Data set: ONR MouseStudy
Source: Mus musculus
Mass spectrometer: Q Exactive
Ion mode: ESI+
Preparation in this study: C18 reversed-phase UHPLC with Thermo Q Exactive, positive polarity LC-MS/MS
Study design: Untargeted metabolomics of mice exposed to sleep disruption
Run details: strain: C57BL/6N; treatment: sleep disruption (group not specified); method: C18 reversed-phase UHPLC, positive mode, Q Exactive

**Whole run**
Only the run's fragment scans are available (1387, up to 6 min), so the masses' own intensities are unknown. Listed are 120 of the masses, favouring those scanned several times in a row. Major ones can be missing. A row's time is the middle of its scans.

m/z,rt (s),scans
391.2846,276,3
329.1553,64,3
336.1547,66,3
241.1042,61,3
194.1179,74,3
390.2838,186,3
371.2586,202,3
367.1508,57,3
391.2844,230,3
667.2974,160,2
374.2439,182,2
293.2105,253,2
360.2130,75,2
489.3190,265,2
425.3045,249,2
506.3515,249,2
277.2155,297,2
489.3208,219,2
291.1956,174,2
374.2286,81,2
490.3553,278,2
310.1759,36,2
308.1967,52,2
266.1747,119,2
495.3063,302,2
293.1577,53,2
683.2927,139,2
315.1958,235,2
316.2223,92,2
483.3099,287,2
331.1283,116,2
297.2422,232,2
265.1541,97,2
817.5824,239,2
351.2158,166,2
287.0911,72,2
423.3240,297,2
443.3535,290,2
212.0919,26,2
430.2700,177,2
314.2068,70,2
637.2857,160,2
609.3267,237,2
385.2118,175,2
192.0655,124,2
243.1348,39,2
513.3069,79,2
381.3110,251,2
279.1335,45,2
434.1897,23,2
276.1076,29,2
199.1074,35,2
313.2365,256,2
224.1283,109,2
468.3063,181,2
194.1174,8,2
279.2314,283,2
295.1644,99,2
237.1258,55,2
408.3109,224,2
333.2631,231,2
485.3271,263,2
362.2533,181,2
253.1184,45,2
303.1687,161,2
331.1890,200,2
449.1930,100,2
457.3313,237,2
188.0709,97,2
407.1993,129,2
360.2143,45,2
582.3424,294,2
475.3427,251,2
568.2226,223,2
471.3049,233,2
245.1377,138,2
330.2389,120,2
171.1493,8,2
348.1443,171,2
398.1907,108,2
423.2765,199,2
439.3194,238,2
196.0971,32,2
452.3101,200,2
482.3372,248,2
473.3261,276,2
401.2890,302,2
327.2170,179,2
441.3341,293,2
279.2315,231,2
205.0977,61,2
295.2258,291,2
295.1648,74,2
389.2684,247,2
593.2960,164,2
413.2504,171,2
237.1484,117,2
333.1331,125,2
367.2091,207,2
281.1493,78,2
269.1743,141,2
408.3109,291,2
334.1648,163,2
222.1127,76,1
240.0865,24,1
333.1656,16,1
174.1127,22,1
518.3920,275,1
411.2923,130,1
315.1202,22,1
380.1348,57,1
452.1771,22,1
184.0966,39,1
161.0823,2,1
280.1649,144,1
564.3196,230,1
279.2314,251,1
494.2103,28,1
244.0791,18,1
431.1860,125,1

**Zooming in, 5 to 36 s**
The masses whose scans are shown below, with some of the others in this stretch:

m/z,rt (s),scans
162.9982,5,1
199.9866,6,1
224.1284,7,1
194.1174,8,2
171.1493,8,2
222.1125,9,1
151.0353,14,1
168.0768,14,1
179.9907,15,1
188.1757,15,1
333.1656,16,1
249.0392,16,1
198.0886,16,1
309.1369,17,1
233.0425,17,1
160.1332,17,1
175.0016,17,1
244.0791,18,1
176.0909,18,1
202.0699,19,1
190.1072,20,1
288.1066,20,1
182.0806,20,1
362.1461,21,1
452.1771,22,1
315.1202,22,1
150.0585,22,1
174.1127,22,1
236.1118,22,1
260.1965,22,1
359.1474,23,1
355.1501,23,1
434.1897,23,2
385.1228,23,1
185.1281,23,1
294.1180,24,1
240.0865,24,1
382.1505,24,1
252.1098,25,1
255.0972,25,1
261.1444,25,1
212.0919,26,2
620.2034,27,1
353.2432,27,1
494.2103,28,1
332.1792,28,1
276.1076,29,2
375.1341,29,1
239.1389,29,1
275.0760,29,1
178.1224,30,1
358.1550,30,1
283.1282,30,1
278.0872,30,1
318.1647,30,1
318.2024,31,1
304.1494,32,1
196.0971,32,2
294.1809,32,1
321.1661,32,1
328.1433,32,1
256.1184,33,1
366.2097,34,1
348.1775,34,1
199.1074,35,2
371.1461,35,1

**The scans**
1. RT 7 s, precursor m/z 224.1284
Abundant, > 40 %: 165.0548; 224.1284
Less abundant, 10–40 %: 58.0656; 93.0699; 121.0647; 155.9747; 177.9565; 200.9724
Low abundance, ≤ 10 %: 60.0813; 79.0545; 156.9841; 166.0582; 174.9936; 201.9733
Ion formula C12H18NO3+; adduct and structure open.
Peak assignments:
  224.1284: C12H18NO3+ precursor
  165.0548: C9H9O3+ (C3H9N lost)
  121.0647: C8H9O+ (C4H9NO2 lost)
  93.0699: C7H9+ (C5H9NO3 lost)
  79.0545: C6H7+ (C6H11NO3 lost)
  60.0813: C3H10N+ (C9H8O3 lost)
  58.0656: C3H8N+ (C9H10O3 lost)

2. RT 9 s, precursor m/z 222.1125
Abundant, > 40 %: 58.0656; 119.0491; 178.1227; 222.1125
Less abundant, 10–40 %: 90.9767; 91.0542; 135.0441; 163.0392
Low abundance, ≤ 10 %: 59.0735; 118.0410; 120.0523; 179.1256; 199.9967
Ion formula C12H16NO3+; adduct and structure open.
Structure candidates for C12H16NO3 [M]+, most likely first:
  0.09 C[N+](C)(C)CC(=O)c1ccc(C(=O)O)cc1 (in silico)
  0.07 C[N+](C)(C)C(C(=O)O)C(=O)c1ccccc1 (in silico)
  0.84 none of these
Peak assignments:
  222.1125: C12H16NO3+ precursor
  178.1227: C11H16NO+ (CO2 lost)
  163.0392: C9H7O3+ (C3H9N lost)
  135.0441: C8H7O2+ (C4H9NO lost)
  119.0491: C8H7O+ (C4H9NO2 lost)
  91.0542: C7H7+ (C5H9NO3 lost)
  58.0656: C3H8N+ (C9H8O3 lost)

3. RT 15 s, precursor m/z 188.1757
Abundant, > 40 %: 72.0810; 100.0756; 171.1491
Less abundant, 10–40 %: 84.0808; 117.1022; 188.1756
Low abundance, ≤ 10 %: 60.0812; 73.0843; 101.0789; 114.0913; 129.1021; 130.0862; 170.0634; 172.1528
Level 2: N1-Acetylspermidine | C9H21N3O | [M+H]+ | CC(=O)NCCCNCCCCN. Belongs to Organic acids and derivatives > Carboximidic acids and derivatives.
Peak assignments:
  188.1756: C9H22N3O+ precursor
  171.1491: C9H19N2O+ (NH3 lost)
  129.1021: C6H13N2O+ from *CNCCCNC(C)=O
  117.1022: C5H13N2O+ from *NCCCNC(C)=O
  114.0913: C6H12NO+ (C3H10N2 lost)
  100.0756: C5H10NO+ from *CCCNC(C)=O
  84.0808: C5H10N+ (C4H12N2O lost)
  72.0810: C4H10N+ from *CCCCN
  60.0812: C3H10N+ (C6H12N2O lost)

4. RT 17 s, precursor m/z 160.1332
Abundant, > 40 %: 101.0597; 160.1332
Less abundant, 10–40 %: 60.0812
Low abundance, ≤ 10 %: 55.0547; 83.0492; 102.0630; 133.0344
Ion formula C8H18NO2+; adduct and structure open.
Peak assignments:
  160.1332: C8H18NO2+ precursor
  101.0597: C5H9O2+ (C3H9N lost)
  83.0492: C5H7O+
  60.0812: C3H10N+ (C5H8O2 lost)
  55.0547: C4H7+ (C4H11NO2 lost)

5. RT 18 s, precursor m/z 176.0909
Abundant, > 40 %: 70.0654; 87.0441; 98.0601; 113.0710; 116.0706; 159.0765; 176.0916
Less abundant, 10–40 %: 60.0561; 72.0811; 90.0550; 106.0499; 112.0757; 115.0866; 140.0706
Ion C7H14NO4+, likely [M+H]+ of C7H13NO4; structure open.
Structure candidates for C7H13NO4 [M+H]+, most likely first:
  0.24 CC(CC(=O)O)NC(C)C(=O)O
  0.11 Spermidic acid, O=C(O)CCCNCCC(=O)O
  0.65 none of these
Peak assignments:
  176.0916: C7H14NO4+ precursor
  140.0706: C7H10NO2+ (2 H2O lost)
  116.0706: C5H10NO2+ (C2H4O2 lost)
  112.0757: C6H10NO+ (CH2O2 + H2O lost)
  106.0499: C3H8NO3+ (C4H6O lost)
  98.0601: C5H8NO+ (C2H6O3 lost)
  90.0550: C3H8NO2+ (C4H6O2 lost)
  87.0441: C4H7O2+ (C3H7NO2 lost)
  72.0811: C4H10N+ (C3H4O4 lost)
  70.0654: C4H8N+ (C3H6O4 lost)

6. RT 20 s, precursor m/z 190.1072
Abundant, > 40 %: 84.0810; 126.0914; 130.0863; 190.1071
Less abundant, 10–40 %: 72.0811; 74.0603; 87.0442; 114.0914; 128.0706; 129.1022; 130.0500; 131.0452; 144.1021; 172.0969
Ion formula C8H16NO4+; adduct and structure open. Class: Carboxylic acids and derivatives.
Peak assignments:
  190.1071: C8H16NO4+ precursor
  172.0969: C8H14NO3+ (H2O lost)
  144.1021: C7H14NO2+ (CH2O2 lost)
  130.0863: C6H12NO2+ (C2H4O2 lost)
  130.0500: C5H8NO3+ (C3H8O lost)
  128.0706: C6H10NO2+ (C2H6O2 lost)
  126.0914: C7H12NO+ (CH2O2 + H2O lost)
  114.0914: C6H12NO+ (C2H4O3 lost)
  87.0442: C4H7O2+ (C4H9NO2 lost)
  84.0810: C5H10N+ (C3H6O4 lost)
  74.0603: C3H8NO+ (C5H8O3 lost)
  72.0811: C4H10N+ (C4H6O4 lost)

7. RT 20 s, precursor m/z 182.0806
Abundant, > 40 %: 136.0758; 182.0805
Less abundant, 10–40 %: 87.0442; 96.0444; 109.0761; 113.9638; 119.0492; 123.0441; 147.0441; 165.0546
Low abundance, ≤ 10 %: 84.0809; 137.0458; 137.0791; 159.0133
Formula C9H11NO3, ion [M+H]+. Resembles Tyrosine (NC(Cc1ccc(O)cc1)C(=O)O) but not peak for peak; possibly an isomer. Compound class: Carboxylic acids and derivatives.
Peak assignments:
  182.0805: C9H12NO3+ precursor
  165.0546: C9H9O3+ (NH3 lost)
  147.0441: C9H7O2+ (H2O + NH3 lost)
  136.0758: C8H10NO+ (CH2O2 lost)
  123.0441: C7H7O2+ (C2H5NO lost)
  119.0492: C8H7O+ (CH5NO2 lost)

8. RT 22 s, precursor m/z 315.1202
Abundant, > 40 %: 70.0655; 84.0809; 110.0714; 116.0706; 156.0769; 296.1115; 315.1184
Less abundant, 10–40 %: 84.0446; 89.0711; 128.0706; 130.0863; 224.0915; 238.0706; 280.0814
Low-mass fragments fit 116.0706 C5H10NO2+, 89.0711 C3H9N2O+, 84.0809 C5H10N+, 84.0446 C4H6NO+, 70.0655 C4H8N+. Commonly read as 84.0809 (lysine or pipecolate immonium), 84.0446 (glutamate or glutamine fragment), 70.0655 (proline immonium), though other structures fit. Ranked ion formulas (unconfirmed): C14H15N6O3+, score 0.49.

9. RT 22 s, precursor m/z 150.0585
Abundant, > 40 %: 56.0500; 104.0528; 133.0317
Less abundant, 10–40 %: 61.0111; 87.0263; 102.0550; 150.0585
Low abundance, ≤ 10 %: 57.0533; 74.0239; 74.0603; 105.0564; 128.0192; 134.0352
Neutral formula C5H11NO2S ([M+H]+); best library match Methionine, SMILES CSCCC(N)C(=O)O.
Peak assignments:
  150.0585: C5H12NO2S+ precursor
  133.0317: C5H9O2S+ (NH3 lost)
  104.0528: C4H10NS+ (CH2O2 lost)
  102.0550: C4H8NO2+ (CH4S lost)
  87.0263: C4H7S+ (CH5NO2 lost)
  74.0603: C3H8NO+ (C2H4OS lost)
  74.0239: C2H4NO2+ (C3H8S lost)
  61.0111: C2H5S+ (C3H7NO2 lost)
  56.0500: C3H6N+ (C2H6O2S lost)

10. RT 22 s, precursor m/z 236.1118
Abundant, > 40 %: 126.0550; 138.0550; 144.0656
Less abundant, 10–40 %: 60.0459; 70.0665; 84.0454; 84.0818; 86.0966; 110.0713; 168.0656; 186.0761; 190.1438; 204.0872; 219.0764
Likely Methyl 2-acetamido-2-deoxy-glucopyranoside, COC1OC(CO)C(O)C(O)C1NC(C)=O or a close isomer (C9H17NO6, [M+H]+). Class: Organooxygen compounds.
Structure candidates for C9H17NO6 [M+H]+, most likely first:
  0.28 Methyl 2-acetamido-2-deoxy-glucopyranoside, COC1OC(CO)C(O)C(O)C1NC(C)=O
  0.04 COC1OC(CO)C(O)C(NC(C)=O)C1O
  0.03 COC1OC(C(O)CO)C(O)C1NC(C)=O
  0.65 none of these
Peak assignments:
  204.0872: C8H14NO5+ (CH4O lost)
  186.0761: C8H12NO4+
  168.0656: C8H10NO3+
  144.0656: C6H10NO3+ (C3H8O3 lost)
  138.0550: C7H8NO2+
  126.0550: C6H8NO2+
  86.0966: C5H12N+ (C4H6O6 lost)
  84.0818: C5H10N+ (C4H8O6 lost)
  84.0454: C4H6NO+ (C5H12O5 lost)

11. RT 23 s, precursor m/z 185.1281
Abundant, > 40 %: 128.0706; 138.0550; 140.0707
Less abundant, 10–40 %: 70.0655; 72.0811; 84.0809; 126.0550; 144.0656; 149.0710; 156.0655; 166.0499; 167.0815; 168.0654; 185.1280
Best ion formula, uncertain: C9H17N2O2+.

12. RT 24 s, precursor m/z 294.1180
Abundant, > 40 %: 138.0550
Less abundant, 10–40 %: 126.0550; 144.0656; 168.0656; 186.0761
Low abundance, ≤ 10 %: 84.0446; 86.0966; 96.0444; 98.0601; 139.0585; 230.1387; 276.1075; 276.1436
[M+H]+, C11H19NO8, CC(=O)NC1C(O)OC(CO)C(O)C1OC(C)C(=O)O, N-Acetylmuramic Acid [level 2].
Peak assignments:
  276.1075: C11H18NO7+ (H2O lost)
  186.0761: C8H12NO4+ (C3H8O4 lost)
  168.0656: C8H10NO3+
  144.0656: C6H10NO3+ (C5H10O5 lost)
  138.0550: C7H8NO2+
  126.0550: C6H8NO2+ (C5H12O6 lost)
  98.0601: C5H8NO+ (C6H12O7 lost)
  96.0444: C5H6NO+ (C6H14O7 lost)
  84.0446: C4H6NO+

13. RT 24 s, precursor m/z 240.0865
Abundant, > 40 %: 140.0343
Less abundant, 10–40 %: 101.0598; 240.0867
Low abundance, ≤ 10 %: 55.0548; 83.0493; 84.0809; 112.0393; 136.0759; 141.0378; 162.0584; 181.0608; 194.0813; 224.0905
Ion formula C11H14NO5+; adduct and structure open. Class: Pyridines and derivatives.
Peak assignments:
  240.0867: C11H14NO5+ precursor
  140.0343: C6H6NO3+ (C5H8O2 lost)
  112.0393: C5H6NO2+ (C6H8O3 lost)
  101.0598: C5H9O2+ (C6H5NO3 lost)
  83.0493: C5H7O+ (C6H7NO4 lost)
  55.0548: C4H7+ (C7H7NO5 lost)

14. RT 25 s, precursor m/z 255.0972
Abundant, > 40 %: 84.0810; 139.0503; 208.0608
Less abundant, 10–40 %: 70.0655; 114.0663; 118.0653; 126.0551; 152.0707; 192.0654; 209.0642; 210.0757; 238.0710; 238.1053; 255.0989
Best ion formula, uncertain: C11H15N2O5+.
Peak assignments:
  255.0989: C11H15N2O5+ precursor
  238.0710: C11H12NO5+ (NH3 lost)
  210.0757: C10H12NO4+ (CH3NO lost)
  208.0608: C10H10NO4+ (CH5NO lost)
  192.0654: C10H10NO3+ (CH5NO2 lost)
  152.0707: C8H10NO2+ (C3H5NO3 lost)
  139.0503: C6H7N2O2+ (C5H8O3 lost)
  126.0551: C6H8NO2+ (C5H7NO3 lost)
  118.0653: C8H8N+ (C3H7NO5 lost)
  84.0810: C5H10N+ (C6H5NO5 lost)
  70.0655: C4H8N+ (C7H7NO5 lost)

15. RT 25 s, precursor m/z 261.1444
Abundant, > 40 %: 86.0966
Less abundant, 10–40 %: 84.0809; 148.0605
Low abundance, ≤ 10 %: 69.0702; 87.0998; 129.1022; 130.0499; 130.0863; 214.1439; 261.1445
Level 2: Leu-Glu | C11H20N2O5 | [M+H]+ | CC(C)CC(N)C(=O)NC(CCC(=O)O)C(=O)O Isomers are not excluded.
Peak assignments:
  261.1445: C11H21N2O5+ precursor
  148.0605: C5H10NO4+ (C6H11NO lost)
  130.0863: C6H12NO2+ (C5H9NO3 lost)
  130.0499: C5H8NO3+ (C6H13NO2 lost)
  129.1022: C6H13N2O+ (C5H8O4 lost)
  86.0966: C5H12N+ (C6H9NO5 lost)
  84.0809: C5H10N+ (C6H11NO5 lost)
  69.0702: C5H9+ (C6H12N2O5 lost)

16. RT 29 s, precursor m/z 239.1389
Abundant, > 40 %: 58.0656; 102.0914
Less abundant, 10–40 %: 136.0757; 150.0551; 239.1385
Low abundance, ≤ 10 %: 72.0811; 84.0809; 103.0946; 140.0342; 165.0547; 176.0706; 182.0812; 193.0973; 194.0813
Ion C12H19N2O3+, likely [M+H]+ of C12H18N2O3; structure open. This scan alone may not settle the call.
Structure candidates for C12H18N2O3 [M+H]+, most likely first:
  0.15 1-(1,3-benzodioxol-5-ylamino)-3-(dimethylamino)propan-2-ol, CN(C)CC(O)CNc1ccc2c(c1)OCO2
  0.85 none of these
Peak assignments:
  239.1385: C12H19N2O3+ precursor
  194.0813: C10H12NO3+ (C2H7N lost)
  193.0973: C10H13N2O2+ (C2H6O lost)
  182.0812: C9H12NO3+ (C3H7N lost)
  165.0547: C9H9O3+ (C3H10N2 lost)
  150.0551: C8H8NO2+ (C4H11NO lost)
  140.0342: C6H6NO3+ (C6H13N lost)
  136.0757: C8H10NO+ (C4H9NO2 lost)
  102.0914: C5H12NO+ (C7H7NO2 lost)
  84.0809: C5H10N+ (C7H9NO3 lost)
  72.0811: C4H10N+ (C8H9NO3 lost)
  58.0656: C3H8N+ (C9H11NO3 lost)

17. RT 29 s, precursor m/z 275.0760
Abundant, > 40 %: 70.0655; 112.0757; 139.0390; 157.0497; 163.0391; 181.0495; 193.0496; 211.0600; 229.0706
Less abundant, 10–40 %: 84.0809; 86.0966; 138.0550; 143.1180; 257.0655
Ion C10H12N4NaO4+, likely [M+Na]+ of C10H12N4O4; structure open. This scan alone may not settle the call.
Structure candidates for C10H12N4O4 [M+Na]+, most likely first:
  0.23 Deoxyinosine, O=c1[nH]cnc2c1ncn2C1CC(O)C(CO)O1
  0.77 none of these
Peak assignments:
  257.0655: C10H10N4NaO3+ (H2O lost)
  229.0706: C9H10N4NaO2+ (CH2O2 lost)
  211.0600: C9H8N4NaO+ (CH2O2 + H2O lost)
  157.0497: C7H9O4+ (C3H3N4Na lost)
  139.0390: C7H7O3+ (C3H5N4NaO lost)
  138.0550: C7H8NO2+ (C3H4N3NaO2 lost)
  112.0757: C6H10NO+ (C4H2N3NaO3 lost)
  84.0809: C5H10N+ (C5H2N3NaO4 lost)
  70.0655: C4H8N+

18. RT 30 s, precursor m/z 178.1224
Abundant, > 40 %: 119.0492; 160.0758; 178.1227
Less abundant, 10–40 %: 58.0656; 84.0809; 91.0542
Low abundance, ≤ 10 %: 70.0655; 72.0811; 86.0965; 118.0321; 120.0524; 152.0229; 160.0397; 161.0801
Ion formula C11H16NO+; adduct and structure open. This scan alone may not settle the call.
Structure candidates for C11H16NO [M]+, most likely first:
  0.36 (2-formylphenyl)methyl-trimethylazanium, C[N+](C)(C)Cc1ccccc1C=O
  0.21 trimethyl(phenacyl)azanium, C[N+](C)(C)CC(=O)c1ccccc1
  0.43 none of these
Peak assignments:
  178.1227: C11H16NO+ precursor
  119.0492: C8H7O+ (C3H9N lost)
  91.0542: C7H7+ (C4H9NO lost)
  86.0965: C5H12N+ (C6H4O lost)
  84.0809: C5H10N+ (C6H6O lost)
  72.0811: C4H10N+ (C7H6O lost)
  70.0655: C4H8N+ (C7H8O lost)
  58.0656: C3H8N+ (C8H8O lost)

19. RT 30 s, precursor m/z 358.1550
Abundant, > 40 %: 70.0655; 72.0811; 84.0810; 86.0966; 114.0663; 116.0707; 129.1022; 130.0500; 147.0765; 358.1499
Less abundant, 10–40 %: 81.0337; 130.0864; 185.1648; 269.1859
Low-mass fragments fit 147.0765 C5H11N2O3+, 130.0500 C5H8NO3+, 116.0707 C5H10NO2+, 86.0966 C5H12N+, 84.0810 C5H10N+, 81.0337 C5H5O+, 72.0811 C4H10N+, 70.0655 C4H8N+. Commonly read as 86.0966 (leucine or isoleucine immonium), 84.0810 (lysine or pipecolate immonium), 70.0655 (proline immonium), though other structures fit.

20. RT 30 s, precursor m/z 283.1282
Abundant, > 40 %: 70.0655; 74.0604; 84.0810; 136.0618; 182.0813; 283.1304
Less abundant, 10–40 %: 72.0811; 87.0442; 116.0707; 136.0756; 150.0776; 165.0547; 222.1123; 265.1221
Ion formula C13H19N2O5+; adduct and structure open. This scan alone may not settle the call.
Peak assignments:
  283.1304: C13H19N2O5+ precursor
  222.1123: C12H16NO3+ (CH3NO2 lost)
  182.0813: C9H12NO3+ (C4H7NO2 lost)
  165.0547: C9H9O3+ (C4H10N2O2 lost)
  136.0756: C8H10NO+ (C5H9NO4 lost)
  116.0707: C5H10NO2+ (C8H9NO3 lost)
  87.0442: C4H7O2+ (C9H12N2O3 lost)
  84.0810: C5H10N+ (C8H9NO5 lost)
  74.0604: C3H8NO+
  72.0811: C4H10N+
  70.0655: C4H8N+

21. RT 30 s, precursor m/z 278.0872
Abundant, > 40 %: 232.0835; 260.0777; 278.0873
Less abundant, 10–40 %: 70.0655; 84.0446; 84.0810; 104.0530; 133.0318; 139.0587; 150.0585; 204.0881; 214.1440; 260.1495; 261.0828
Best ion formula, uncertain: C10H16NO8+. This ion alone may not settle the call.
Peak assignments:
  278.0873: C10H16NO8+ precursor
  260.0777: C10H14NO7+ (H2O lost)
  84.0810: C5H10N+ (C5H6O8 lost)
  84.0446: C4H6NO+ (C6H10O7 lost)
  70.0655: C4H8N+

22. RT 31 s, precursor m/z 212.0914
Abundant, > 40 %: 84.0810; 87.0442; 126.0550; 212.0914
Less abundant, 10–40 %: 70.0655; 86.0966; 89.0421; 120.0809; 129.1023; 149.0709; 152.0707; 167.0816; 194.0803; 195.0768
Ion C10H14NO4+, likely [M+H]+ of C10H13NO4; structure open.
Peak assignments:
  212.0914: C10H14NO4+ precursor
  194.0803: C10H12NO3+ (H2O lost)
  152.0707: C8H10NO2+ (C2H4O2 lost)
  126.0550: C6H8NO2+ (C4H6O2 lost)
  120.0809: C8H10N+ (C2H4O4 lost)
  87.0442: C4H7O2+ (C6H7NO2 lost)
  84.0810: C5H10N+ (C5H4O4 lost)
  70.0655: C4H8N+ (C6H6O4 lost)

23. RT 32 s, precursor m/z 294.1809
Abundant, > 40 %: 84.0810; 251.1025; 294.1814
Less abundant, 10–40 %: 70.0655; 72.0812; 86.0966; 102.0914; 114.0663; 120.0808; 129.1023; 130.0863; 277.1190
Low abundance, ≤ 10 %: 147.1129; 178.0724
Tentatively Lysylphenylalanine, NCCCCC(N)C(=O)NC(Cc1ccccc1)C(=O)O or a related isomer (C15H23N3O3, [M+H]+). Class: Carboxylic acids and derivatives. This scan alone may not settle the call.
Peak assignments:
  294.1814: C15H24N3O3+ precursor
  147.1129: C6H15N2O2+ (C9H9NO lost)
  130.0863: C6H12NO2+ (C9H12N2O lost)
  129.1023: C6H13N2O+ (C9H11NO2 lost)
  120.0808: C8H10N+ (C7H14N2O3 lost)
  114.0663: C4H8N3O+ (C11H16O2 lost)
  102.0914: C5H12NO+ (C10H12N2O2 lost)
  86.0966: C5H12N+
  84.0810: C5H10N+
  72.0812: C4H10N+
  70.0655: C4H8N+

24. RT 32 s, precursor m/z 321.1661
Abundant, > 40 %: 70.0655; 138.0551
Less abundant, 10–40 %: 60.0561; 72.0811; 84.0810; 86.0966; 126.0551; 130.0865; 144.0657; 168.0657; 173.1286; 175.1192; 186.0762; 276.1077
Ion C13H25N2O7+, likely [M+H]+ of C13H24N2O7; structure open.
Peak assignments:
  276.1077: C11H18NO7+ (C2H7N lost)
  186.0762: C8H12NO4+ (C5H13NO3 lost)
  173.1286: C8H17N2O2+ (C5H8O5 lost)
  168.0657: C8H10NO3+
  144.0657: C6H10NO3+ (C7H15NO4 lost)
  138.0551: C7H8NO2+
  130.0865: C6H12NO2+ (C7H13NO5 lost)
  126.0551: C6H8NO2+ (C7H17NO5 lost)
  86.0966: C5H12N+
  84.0810: C5H10N+
  72.0811: C4H10N+
  70.0655: C4H8N+

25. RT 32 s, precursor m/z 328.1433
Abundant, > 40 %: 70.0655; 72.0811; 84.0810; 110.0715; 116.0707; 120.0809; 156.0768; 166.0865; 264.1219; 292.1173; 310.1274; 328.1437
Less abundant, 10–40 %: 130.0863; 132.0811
Low-mass fragments fit 132.0811 C9H10N+, 120.0809 C8H10N+, 116.0707 C5H10NO2+, 84.0810 C5H10N+, 72.0811 C4H10N+, 70.0655 C4H8N+. Commonly read as 120.0809 (phenylalanine immonium), 84.0810 (lysine or pipecolate immonium), 70.0655 (proline immonium), though other structures fit.

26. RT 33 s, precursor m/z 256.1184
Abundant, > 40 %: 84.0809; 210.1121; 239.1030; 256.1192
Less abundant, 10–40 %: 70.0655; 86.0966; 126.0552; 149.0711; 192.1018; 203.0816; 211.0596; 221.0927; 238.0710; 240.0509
Best ion formula, uncertain: C12H18NO5+. This scan alone may not settle the call.
Peak assignments:
  256.1192: C12H18NO5+ precursor
  211.0596: C10H11O5+ (C2H7N lost)
  210.1121: C11H16NO3+ (CH2O2 lost)
  192.1018: C11H14NO2+ (CH2O2 + H2O lost)
  126.0552: C6H8NO2+ (C6H10O3 lost)
  86.0966: C5H12N+ (C7H6O5 lost)
  84.0809: C5H10N+ (C7H8O5 lost)
  70.0655: C4H8N+ (C8H10O5 lost)

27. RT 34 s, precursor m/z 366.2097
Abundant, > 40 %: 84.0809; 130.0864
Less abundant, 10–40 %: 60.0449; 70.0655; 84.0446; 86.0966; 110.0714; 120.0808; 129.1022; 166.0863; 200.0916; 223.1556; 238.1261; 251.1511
Low-mass fragments fit 120.0808 C8H10N+, 86.0966 C5H12N+, 84.0809 C5H10N+, 84.0446 C4H6NO+, 70.0655 C4H8N+, 60.0449 C2H6NO+. Commonly read as 120.0808 (phenylalanine immonium), 86.0966 (leucine or isoleucine immonium), 84.0809 (lysine or pipecolate immonium), though other structures fit.

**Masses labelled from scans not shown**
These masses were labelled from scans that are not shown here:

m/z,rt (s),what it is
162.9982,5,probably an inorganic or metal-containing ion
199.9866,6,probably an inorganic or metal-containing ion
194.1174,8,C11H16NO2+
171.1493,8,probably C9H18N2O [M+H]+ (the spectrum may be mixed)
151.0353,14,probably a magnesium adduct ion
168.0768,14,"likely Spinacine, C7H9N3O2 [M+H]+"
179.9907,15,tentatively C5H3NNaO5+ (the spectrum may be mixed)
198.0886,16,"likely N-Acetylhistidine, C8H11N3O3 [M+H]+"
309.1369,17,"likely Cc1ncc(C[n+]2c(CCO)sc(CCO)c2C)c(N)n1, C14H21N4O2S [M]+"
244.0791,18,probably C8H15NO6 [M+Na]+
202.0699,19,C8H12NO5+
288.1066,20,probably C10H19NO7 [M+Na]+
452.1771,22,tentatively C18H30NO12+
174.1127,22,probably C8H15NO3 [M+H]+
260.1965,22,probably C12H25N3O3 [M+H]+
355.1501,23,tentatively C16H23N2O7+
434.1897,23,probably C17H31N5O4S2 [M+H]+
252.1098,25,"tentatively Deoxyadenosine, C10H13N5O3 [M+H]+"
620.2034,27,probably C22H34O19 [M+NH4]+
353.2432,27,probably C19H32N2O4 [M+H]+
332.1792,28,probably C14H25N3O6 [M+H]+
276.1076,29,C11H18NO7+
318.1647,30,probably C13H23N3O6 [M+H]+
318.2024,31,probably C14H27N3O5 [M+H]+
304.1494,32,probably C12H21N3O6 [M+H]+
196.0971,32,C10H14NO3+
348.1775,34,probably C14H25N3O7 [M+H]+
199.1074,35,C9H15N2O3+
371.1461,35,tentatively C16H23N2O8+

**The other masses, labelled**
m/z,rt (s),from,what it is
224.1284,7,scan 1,C12H18NO3+
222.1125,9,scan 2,C12H16NO3+
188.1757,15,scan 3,"putatively N1-Acetylspermidine, C9H21N3O [M+H]+"
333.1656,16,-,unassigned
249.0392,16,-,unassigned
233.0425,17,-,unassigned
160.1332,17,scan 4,C8H18NO2+
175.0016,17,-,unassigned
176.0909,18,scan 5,probably C7H13NO4 [M+H]+
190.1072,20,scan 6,C8H16NO4+
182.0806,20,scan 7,"tentatively Tyrosine or an isomer, C9H11NO3 [M+H]+"
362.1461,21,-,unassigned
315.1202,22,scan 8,unassigned
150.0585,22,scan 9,"putatively Methionine, C5H11NO2S [M+H]+"
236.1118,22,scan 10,"likely Methyl 2-acetamido-2-deoxy-glucopyranoside or an isomer, C9H17NO6 [M+H]+"
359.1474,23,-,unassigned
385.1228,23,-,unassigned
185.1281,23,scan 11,tentatively C9H17N2O2+
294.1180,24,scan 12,"putatively N-Acetylmuramic Acid, C11H19NO8 [M+H]+"
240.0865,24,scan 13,C11H14NO5+
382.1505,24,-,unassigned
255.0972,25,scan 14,tentatively C11H15N2O5+
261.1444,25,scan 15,"putatively Leu-Glu or an isomer, C11H20N2O5 [M+H]+"
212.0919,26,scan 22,probably C10H13NO4 [M+H]+
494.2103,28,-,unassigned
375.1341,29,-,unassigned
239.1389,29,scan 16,probably C12H18N2O3 [M+H]+
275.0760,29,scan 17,probably C10H12N4O4 [M+Na]+
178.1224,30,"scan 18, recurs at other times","probably C11H16NO+ (perhaps background, or a peak's tail)"
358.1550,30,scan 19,unassigned
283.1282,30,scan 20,probably C13H19N2O5+
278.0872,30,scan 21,tentatively C10H16NO8+
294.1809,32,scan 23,"tentatively Lysylphenylalanine or an isomer, C15H23N3O3 [M+H]+"
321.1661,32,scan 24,probably C13H24N2O7 [M+H]+
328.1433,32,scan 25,unassigned
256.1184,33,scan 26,tentatively C12H18NO5+
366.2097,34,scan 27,unassigned